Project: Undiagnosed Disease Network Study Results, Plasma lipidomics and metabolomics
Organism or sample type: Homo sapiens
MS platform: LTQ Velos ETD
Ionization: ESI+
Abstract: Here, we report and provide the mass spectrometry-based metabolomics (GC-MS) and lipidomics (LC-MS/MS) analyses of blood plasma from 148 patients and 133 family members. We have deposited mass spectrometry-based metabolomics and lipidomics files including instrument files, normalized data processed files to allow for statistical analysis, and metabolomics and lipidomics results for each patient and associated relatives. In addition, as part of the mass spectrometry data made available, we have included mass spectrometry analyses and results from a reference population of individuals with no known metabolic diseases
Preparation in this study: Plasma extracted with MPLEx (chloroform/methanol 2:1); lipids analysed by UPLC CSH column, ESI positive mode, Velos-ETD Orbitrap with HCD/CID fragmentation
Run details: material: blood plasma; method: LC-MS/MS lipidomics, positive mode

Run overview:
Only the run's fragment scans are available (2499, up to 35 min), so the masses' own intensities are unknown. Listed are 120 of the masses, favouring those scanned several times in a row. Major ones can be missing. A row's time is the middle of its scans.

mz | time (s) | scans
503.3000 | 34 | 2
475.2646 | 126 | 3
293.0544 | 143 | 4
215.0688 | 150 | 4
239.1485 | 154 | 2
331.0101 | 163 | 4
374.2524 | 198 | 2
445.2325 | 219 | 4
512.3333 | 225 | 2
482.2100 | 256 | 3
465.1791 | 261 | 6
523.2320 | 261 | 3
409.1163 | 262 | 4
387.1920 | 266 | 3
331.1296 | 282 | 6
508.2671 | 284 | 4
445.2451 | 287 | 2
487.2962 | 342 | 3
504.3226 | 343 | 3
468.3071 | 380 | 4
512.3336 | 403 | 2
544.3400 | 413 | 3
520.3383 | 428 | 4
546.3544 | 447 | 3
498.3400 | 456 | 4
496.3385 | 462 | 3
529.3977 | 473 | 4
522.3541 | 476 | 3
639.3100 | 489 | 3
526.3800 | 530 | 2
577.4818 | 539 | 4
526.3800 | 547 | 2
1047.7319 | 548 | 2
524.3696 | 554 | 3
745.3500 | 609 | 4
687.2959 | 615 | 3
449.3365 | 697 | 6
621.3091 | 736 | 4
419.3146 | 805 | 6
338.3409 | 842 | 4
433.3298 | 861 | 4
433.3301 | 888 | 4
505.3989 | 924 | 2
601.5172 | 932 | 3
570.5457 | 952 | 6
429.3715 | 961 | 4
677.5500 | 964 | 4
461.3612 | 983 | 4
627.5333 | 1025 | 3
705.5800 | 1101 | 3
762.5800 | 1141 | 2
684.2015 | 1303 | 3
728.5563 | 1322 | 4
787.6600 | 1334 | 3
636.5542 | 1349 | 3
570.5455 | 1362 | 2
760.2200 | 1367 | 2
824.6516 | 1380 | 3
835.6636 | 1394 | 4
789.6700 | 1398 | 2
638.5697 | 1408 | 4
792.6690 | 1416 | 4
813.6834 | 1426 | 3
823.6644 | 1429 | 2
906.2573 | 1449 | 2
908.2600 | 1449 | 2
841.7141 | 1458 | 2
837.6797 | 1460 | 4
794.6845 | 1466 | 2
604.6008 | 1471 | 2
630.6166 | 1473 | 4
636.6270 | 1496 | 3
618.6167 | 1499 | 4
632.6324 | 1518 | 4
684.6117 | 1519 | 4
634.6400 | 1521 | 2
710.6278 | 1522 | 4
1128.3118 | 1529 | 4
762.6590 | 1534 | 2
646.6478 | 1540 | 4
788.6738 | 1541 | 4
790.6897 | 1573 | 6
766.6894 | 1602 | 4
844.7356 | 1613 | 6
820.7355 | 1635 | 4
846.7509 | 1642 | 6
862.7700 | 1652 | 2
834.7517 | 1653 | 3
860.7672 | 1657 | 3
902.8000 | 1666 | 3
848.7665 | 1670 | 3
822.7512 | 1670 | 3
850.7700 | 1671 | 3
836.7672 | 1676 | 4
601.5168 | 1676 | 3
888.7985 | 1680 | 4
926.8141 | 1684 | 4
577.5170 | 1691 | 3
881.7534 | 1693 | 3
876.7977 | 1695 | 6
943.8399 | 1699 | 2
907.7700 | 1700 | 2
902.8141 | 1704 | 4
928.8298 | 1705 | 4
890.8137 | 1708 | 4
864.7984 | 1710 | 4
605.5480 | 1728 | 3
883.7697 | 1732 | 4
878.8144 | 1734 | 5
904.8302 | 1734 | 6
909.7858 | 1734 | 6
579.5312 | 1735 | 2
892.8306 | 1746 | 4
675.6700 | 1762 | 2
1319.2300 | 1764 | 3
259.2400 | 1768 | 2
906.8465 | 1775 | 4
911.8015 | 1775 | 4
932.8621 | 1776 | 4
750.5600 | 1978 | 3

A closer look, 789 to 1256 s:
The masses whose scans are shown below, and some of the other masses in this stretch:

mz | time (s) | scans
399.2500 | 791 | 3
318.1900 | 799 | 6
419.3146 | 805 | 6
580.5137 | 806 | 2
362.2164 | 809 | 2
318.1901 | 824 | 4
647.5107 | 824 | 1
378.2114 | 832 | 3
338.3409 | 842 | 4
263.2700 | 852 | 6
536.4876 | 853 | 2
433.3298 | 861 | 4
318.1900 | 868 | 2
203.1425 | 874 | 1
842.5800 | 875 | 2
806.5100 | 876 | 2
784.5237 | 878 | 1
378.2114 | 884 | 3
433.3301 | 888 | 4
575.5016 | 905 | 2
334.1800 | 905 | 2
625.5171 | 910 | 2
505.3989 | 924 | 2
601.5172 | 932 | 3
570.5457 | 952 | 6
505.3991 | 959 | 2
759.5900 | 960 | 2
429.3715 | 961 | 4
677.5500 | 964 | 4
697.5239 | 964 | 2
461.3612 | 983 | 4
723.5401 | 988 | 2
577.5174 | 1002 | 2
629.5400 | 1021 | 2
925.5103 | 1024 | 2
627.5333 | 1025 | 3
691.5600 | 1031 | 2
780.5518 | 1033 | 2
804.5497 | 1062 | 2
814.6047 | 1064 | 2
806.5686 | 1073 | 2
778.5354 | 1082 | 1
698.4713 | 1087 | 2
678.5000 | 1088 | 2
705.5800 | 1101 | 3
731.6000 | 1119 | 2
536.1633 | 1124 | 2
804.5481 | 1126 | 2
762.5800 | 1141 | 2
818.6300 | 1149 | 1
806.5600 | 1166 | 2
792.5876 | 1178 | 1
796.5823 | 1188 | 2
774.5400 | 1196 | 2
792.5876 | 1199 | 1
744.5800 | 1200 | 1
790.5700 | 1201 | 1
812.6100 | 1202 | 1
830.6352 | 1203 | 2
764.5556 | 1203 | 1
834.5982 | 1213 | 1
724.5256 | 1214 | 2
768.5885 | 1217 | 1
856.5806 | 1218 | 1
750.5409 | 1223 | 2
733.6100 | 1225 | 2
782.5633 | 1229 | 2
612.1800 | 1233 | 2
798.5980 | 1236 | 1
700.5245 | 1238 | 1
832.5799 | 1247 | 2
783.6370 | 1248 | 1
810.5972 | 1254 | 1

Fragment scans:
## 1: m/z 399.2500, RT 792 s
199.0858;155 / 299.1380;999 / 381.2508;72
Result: Ion formula C18H40O7P+; adduct and structure open. A better scan would help confirm this. Much of the strong signal is not assigned to this ion.

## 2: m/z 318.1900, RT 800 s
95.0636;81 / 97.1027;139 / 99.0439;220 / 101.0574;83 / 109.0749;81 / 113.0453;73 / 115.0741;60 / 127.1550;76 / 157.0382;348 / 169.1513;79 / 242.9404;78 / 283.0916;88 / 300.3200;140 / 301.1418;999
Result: Ion formula C15H28NO6+; adduct and structure open. A better scan would help confirm this. Much of the strong signal is not assigned to this ion.

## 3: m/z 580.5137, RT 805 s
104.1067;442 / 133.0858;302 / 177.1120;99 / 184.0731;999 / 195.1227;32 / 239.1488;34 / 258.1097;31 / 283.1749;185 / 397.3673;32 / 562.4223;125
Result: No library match. Candidate ion formulas, none certain: C36H67N3NaO+, score 0.24. Fragments with one fitting formula: 133.0858 C6H13O3+, 104.1067 C5H14NO+. Commonly read as 133.0858 (polyethylene glycol unit), 104.1067 (choline), though other structures fit.

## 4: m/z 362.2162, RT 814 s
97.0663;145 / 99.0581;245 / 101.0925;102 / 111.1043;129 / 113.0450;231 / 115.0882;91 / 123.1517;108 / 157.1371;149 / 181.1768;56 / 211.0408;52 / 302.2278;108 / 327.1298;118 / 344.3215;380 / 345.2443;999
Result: Ion formula C17H32NO7+; adduct and structure open. A better scan would help confirm this.

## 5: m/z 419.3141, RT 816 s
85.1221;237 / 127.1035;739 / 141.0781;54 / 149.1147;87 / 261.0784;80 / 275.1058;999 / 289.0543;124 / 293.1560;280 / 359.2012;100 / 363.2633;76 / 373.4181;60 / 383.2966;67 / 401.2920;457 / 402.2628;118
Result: Ion formula C26H43O4+; adduct and structure open. A better scan would help confirm this. Much of the strong signal is not assigned to this ion.

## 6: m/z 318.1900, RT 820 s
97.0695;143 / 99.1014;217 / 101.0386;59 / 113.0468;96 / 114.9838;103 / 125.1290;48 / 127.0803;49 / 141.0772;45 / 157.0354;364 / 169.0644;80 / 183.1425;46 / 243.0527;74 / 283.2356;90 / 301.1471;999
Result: Ion formula C15H28NO6+; adduct and structure open. A better scan would help confirm this. Much of the strong signal is not assigned to this ion.

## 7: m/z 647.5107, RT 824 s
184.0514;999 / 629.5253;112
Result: Ion formula probably C35H72N2O6P+. Estimated probability 0.72.

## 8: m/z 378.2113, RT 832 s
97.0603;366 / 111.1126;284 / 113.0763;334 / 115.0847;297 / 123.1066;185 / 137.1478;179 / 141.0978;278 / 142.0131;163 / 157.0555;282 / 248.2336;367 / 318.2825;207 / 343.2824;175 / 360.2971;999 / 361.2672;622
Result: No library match. No formula scored well. Fragments with one fitting formula: 142.0131 C5H4NO4+.

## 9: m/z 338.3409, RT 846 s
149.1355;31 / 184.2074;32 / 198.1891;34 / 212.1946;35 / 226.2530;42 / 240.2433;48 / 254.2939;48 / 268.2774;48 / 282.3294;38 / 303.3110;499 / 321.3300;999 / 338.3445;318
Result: Ion formula C22H44NO+; adduct and structure open. A better scan would help confirm this. Much of the strong signal is not assigned to this ion.

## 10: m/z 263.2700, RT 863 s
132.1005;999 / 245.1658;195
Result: Ion formula probably C14H35N2O2+. A better scan would help confirm this.

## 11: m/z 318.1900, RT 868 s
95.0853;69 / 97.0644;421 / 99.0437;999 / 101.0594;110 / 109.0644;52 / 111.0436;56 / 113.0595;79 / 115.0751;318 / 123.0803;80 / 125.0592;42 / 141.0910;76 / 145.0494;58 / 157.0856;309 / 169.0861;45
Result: C15H28NO6+; most likely C15H24O6 as [M+NH4]+. No structure assigned. Estimated probability 0.87.
Chance of each structure for C15H24O6 [M+NH4]+: CC=COC1C(C2COC(C)(C)O2)OC2OC(C)(C)OC21 11%; none of these 89%
Peaks: 95.0853: C7H11+; 97.0644: C6H9O+; 99.0437: C5H7O2+; 101.0594: C5H9O2+; 109.0644: C7H9O+; 111.0436: C6H7O2+; 113.0595: C6H9O2+; 115.0751: C6H11O2+; 123.0803: C8H11O+ (loss of C7H17NO5); 125.0592: C7H9O2+ (loss of C8H19NO4); 141.0910: C8H13O2+ (loss of C7H15NO4); 145.0494: C6H9O4+ (loss of C9H19NO2); 157.0856: C8H13O3+ (loss of C7H15NO3); 169.0861: C9H13O3+ (loss of C6H15NO3)

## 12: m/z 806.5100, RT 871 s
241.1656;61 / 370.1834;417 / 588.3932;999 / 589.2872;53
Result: Ion formula probably C46H74NNaO7P+. This ion alone may not settle the call. Estimated probability 0.57.

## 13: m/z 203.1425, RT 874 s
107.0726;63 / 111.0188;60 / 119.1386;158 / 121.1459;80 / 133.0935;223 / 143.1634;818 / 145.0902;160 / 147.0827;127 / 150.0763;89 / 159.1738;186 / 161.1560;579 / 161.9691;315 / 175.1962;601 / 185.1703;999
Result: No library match. No formula scored well.

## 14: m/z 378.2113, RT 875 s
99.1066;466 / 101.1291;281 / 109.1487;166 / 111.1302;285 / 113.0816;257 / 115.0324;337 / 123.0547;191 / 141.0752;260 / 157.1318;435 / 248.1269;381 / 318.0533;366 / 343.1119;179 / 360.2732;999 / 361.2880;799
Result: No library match. No formula scored well. Fragments with one fitting formula: 113.0816 C4H9N4+.

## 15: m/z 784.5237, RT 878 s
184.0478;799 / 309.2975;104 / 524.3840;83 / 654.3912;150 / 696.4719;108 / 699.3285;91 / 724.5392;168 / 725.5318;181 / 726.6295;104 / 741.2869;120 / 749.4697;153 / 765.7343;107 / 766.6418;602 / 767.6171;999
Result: Ion formula probably C46H75NO7P+. A better scan would help confirm this.

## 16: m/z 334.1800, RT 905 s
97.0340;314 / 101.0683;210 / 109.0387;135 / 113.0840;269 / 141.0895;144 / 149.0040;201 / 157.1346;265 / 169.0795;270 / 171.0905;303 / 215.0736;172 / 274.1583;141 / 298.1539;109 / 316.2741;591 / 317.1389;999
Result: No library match. No formula scored well. Neutral losses: C2H4O2 to 274.1583. Fragments with one fitting formula: 109.0387 C5H5N2O+.

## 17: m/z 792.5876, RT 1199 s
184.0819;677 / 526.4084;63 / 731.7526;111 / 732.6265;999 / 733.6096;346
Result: Ion formula probably C46H83NO7P+. Much of the strong signal is not assigned to this ion.

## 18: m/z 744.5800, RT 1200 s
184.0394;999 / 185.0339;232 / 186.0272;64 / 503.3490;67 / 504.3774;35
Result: Tentatively the lipid PC O-34:3 (C42H80NO7P, [M+H]+). What was isolated is the M+2 isotope of that ion. Estimated probability 0.54.

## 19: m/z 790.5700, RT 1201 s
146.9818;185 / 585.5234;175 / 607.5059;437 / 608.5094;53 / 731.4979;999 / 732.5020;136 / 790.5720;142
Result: C44H82NNaO7P+; most likely C44H82NO7P as [M+Na]+. No structure assigned. Estimated probability 0.77. Class: Glycerophospholipids.
Peaks: 146.9818: C2H5NaO4P+; 731.4979: C41H73NaO7P+ (loss of C3H9N); 790.5720: C44H82NNaO7P+ (precursor)

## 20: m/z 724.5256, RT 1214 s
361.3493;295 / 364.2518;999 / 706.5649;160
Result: Ion formula C41H75NO7P+; adduct and structure open. Estimated probability 0.98. Class: Glycerophospholipids. A better scan would help confirm this.

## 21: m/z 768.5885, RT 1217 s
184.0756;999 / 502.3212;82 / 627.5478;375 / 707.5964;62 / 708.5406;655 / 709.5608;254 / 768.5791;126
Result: Ion formula probably C44H83NO7P+. Estimated probability 0.81. Class: Glycerophospholipids.
Peaks: 184.0756: C12H10NO+; 627.5478: C38H76O4P+ (loss of C6H7NO3); 708.5406: C42H77O6P+•

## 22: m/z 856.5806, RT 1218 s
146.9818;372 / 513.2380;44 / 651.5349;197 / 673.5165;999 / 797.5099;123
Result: Tentatively the lipid PC 40:6 (C48H84NO8P, [M+Na]+). Estimated probability 0.61.
Peaks: 146.9818: C2H5NaO4P+; 513.2380: C27H39NaO6P+; 651.5349: C43H71O4+; 797.5099: C45H75NaO8P+ (loss of C3H9N)

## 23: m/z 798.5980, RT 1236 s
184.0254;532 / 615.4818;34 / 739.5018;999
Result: Ion formula probably C45H85NO8P+. A better scan would help confirm this. Much of the strong signal is not assigned to this ion.

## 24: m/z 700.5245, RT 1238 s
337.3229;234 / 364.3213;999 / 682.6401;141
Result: Ion formula probably C39H75NO7P+. Estimated probability 0.85. Class: Glycerophospholipids. A better scan would help confirm this.
Peaks: 364.3213: C23H42NO2+

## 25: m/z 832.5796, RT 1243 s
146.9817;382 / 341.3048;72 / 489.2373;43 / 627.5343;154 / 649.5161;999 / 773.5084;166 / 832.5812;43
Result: Tentatively the lipid PC 38:4 (C46H84NO8P, [M+Na]+). Estimated probability 0.50.
Peaks: 146.9817: C2H5NaO4P+; 341.3048: C21H41O3+; 489.2373: C25H39NaO6P+; 627.5343: C41H71O4+; 773.5084: C43H75NaO8P+ (loss of C3H9N); 832.5812: C46H84NNaO8P+ (precursor)

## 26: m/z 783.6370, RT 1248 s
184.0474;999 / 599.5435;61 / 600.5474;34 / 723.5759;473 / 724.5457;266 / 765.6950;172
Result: Ion formula probably C45H88N2O6P+. A better scan would help confirm this.

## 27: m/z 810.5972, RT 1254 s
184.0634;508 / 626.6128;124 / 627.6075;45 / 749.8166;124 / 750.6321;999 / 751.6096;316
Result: Ion formula probably C46H85NO8P+. A better scan would help confirm this. Much of the strong signal is not assigned to this ion.

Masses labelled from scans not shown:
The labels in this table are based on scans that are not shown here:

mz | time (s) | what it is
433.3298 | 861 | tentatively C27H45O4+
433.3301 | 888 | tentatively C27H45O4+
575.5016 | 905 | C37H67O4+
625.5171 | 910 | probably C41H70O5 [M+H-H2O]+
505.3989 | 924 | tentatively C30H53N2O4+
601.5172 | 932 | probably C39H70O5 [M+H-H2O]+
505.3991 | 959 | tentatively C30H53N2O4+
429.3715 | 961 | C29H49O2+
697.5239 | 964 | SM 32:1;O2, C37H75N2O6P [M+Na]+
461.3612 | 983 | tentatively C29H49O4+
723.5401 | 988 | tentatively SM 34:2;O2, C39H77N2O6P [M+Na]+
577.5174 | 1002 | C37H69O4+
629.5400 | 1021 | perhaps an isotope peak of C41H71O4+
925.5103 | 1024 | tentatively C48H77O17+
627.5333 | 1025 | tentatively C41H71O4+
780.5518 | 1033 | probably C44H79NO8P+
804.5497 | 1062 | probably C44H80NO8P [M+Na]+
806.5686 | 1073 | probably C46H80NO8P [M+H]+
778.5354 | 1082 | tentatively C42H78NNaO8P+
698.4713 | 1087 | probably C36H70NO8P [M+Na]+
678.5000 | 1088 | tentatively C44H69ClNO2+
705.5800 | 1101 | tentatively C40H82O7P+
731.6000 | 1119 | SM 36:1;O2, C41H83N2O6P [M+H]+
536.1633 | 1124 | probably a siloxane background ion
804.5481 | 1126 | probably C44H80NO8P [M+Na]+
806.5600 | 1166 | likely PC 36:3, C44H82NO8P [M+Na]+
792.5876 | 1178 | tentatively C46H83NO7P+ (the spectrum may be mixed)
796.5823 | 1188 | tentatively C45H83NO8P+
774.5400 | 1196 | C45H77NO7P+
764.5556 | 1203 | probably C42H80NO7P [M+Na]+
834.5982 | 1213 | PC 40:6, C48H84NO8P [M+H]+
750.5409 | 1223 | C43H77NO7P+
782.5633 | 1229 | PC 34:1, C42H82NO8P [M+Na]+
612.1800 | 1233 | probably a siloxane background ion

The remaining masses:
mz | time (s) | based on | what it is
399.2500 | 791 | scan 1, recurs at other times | probably C18H40O7P+ (the spectrum may be mixed) (perhaps background, or a peak's tail)
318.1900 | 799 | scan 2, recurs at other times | probably C15H28NO6+ (the spectrum may be mixed) (perhaps background, or a peak's tail)
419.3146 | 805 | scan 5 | probably C26H43O4+ (the spectrum may be mixed)
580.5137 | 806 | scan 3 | no label
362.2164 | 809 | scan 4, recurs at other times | probably C17H32NO7+ (perhaps background, or a peak's tail)
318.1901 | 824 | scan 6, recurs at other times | probably C15H28NO6+ (the spectrum may be mixed) (perhaps background, or a peak's tail)
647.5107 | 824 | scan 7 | tentatively C35H72N2O6P+
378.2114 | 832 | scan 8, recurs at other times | no label (perhaps background, or a peak's tail)
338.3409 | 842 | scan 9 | probably C22H44NO+ (the spectrum may be mixed)
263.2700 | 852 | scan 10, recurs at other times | tentatively C14H35N2O2+ (perhaps background, or a peak's tail)
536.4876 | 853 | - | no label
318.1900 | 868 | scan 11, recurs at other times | probably C15H24O6 [M+NH4]+ (perhaps background, or a peak's tail)
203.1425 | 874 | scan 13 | no label
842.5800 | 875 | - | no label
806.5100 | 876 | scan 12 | tentatively C46H74NNaO7P+
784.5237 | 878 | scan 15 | tentatively C46H75NO7P+
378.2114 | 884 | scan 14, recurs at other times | no label (perhaps background, or a peak's tail)
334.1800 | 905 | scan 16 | no label
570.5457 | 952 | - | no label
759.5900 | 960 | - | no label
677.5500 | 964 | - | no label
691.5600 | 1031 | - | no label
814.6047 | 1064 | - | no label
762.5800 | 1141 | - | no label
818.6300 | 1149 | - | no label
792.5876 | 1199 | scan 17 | tentatively C46H83NO7P+ (the spectrum may be mixed)
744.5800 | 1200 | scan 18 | perhaps an isotope peak of C42H81NO7P+
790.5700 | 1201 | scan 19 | probably C44H82NO7P [M+Na]+
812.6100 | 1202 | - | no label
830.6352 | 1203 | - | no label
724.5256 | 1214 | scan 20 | probably C41H75NO7P+
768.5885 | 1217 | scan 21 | tentatively C44H83NO7P+
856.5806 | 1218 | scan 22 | tentatively PC 40:6, C48H84NO8P [M+Na]+
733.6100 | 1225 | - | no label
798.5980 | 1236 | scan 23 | tentatively C45H85NO8P+ (the spectrum may be mixed)
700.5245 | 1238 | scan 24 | tentatively C39H75NO7P+
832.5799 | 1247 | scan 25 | tentatively PC 38:4, C46H84NO8P [M+Na]+
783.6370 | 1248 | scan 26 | tentatively C45H88N2O6P+
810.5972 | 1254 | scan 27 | tentatively C46H85NO8P+ (the spectrum may be mixed)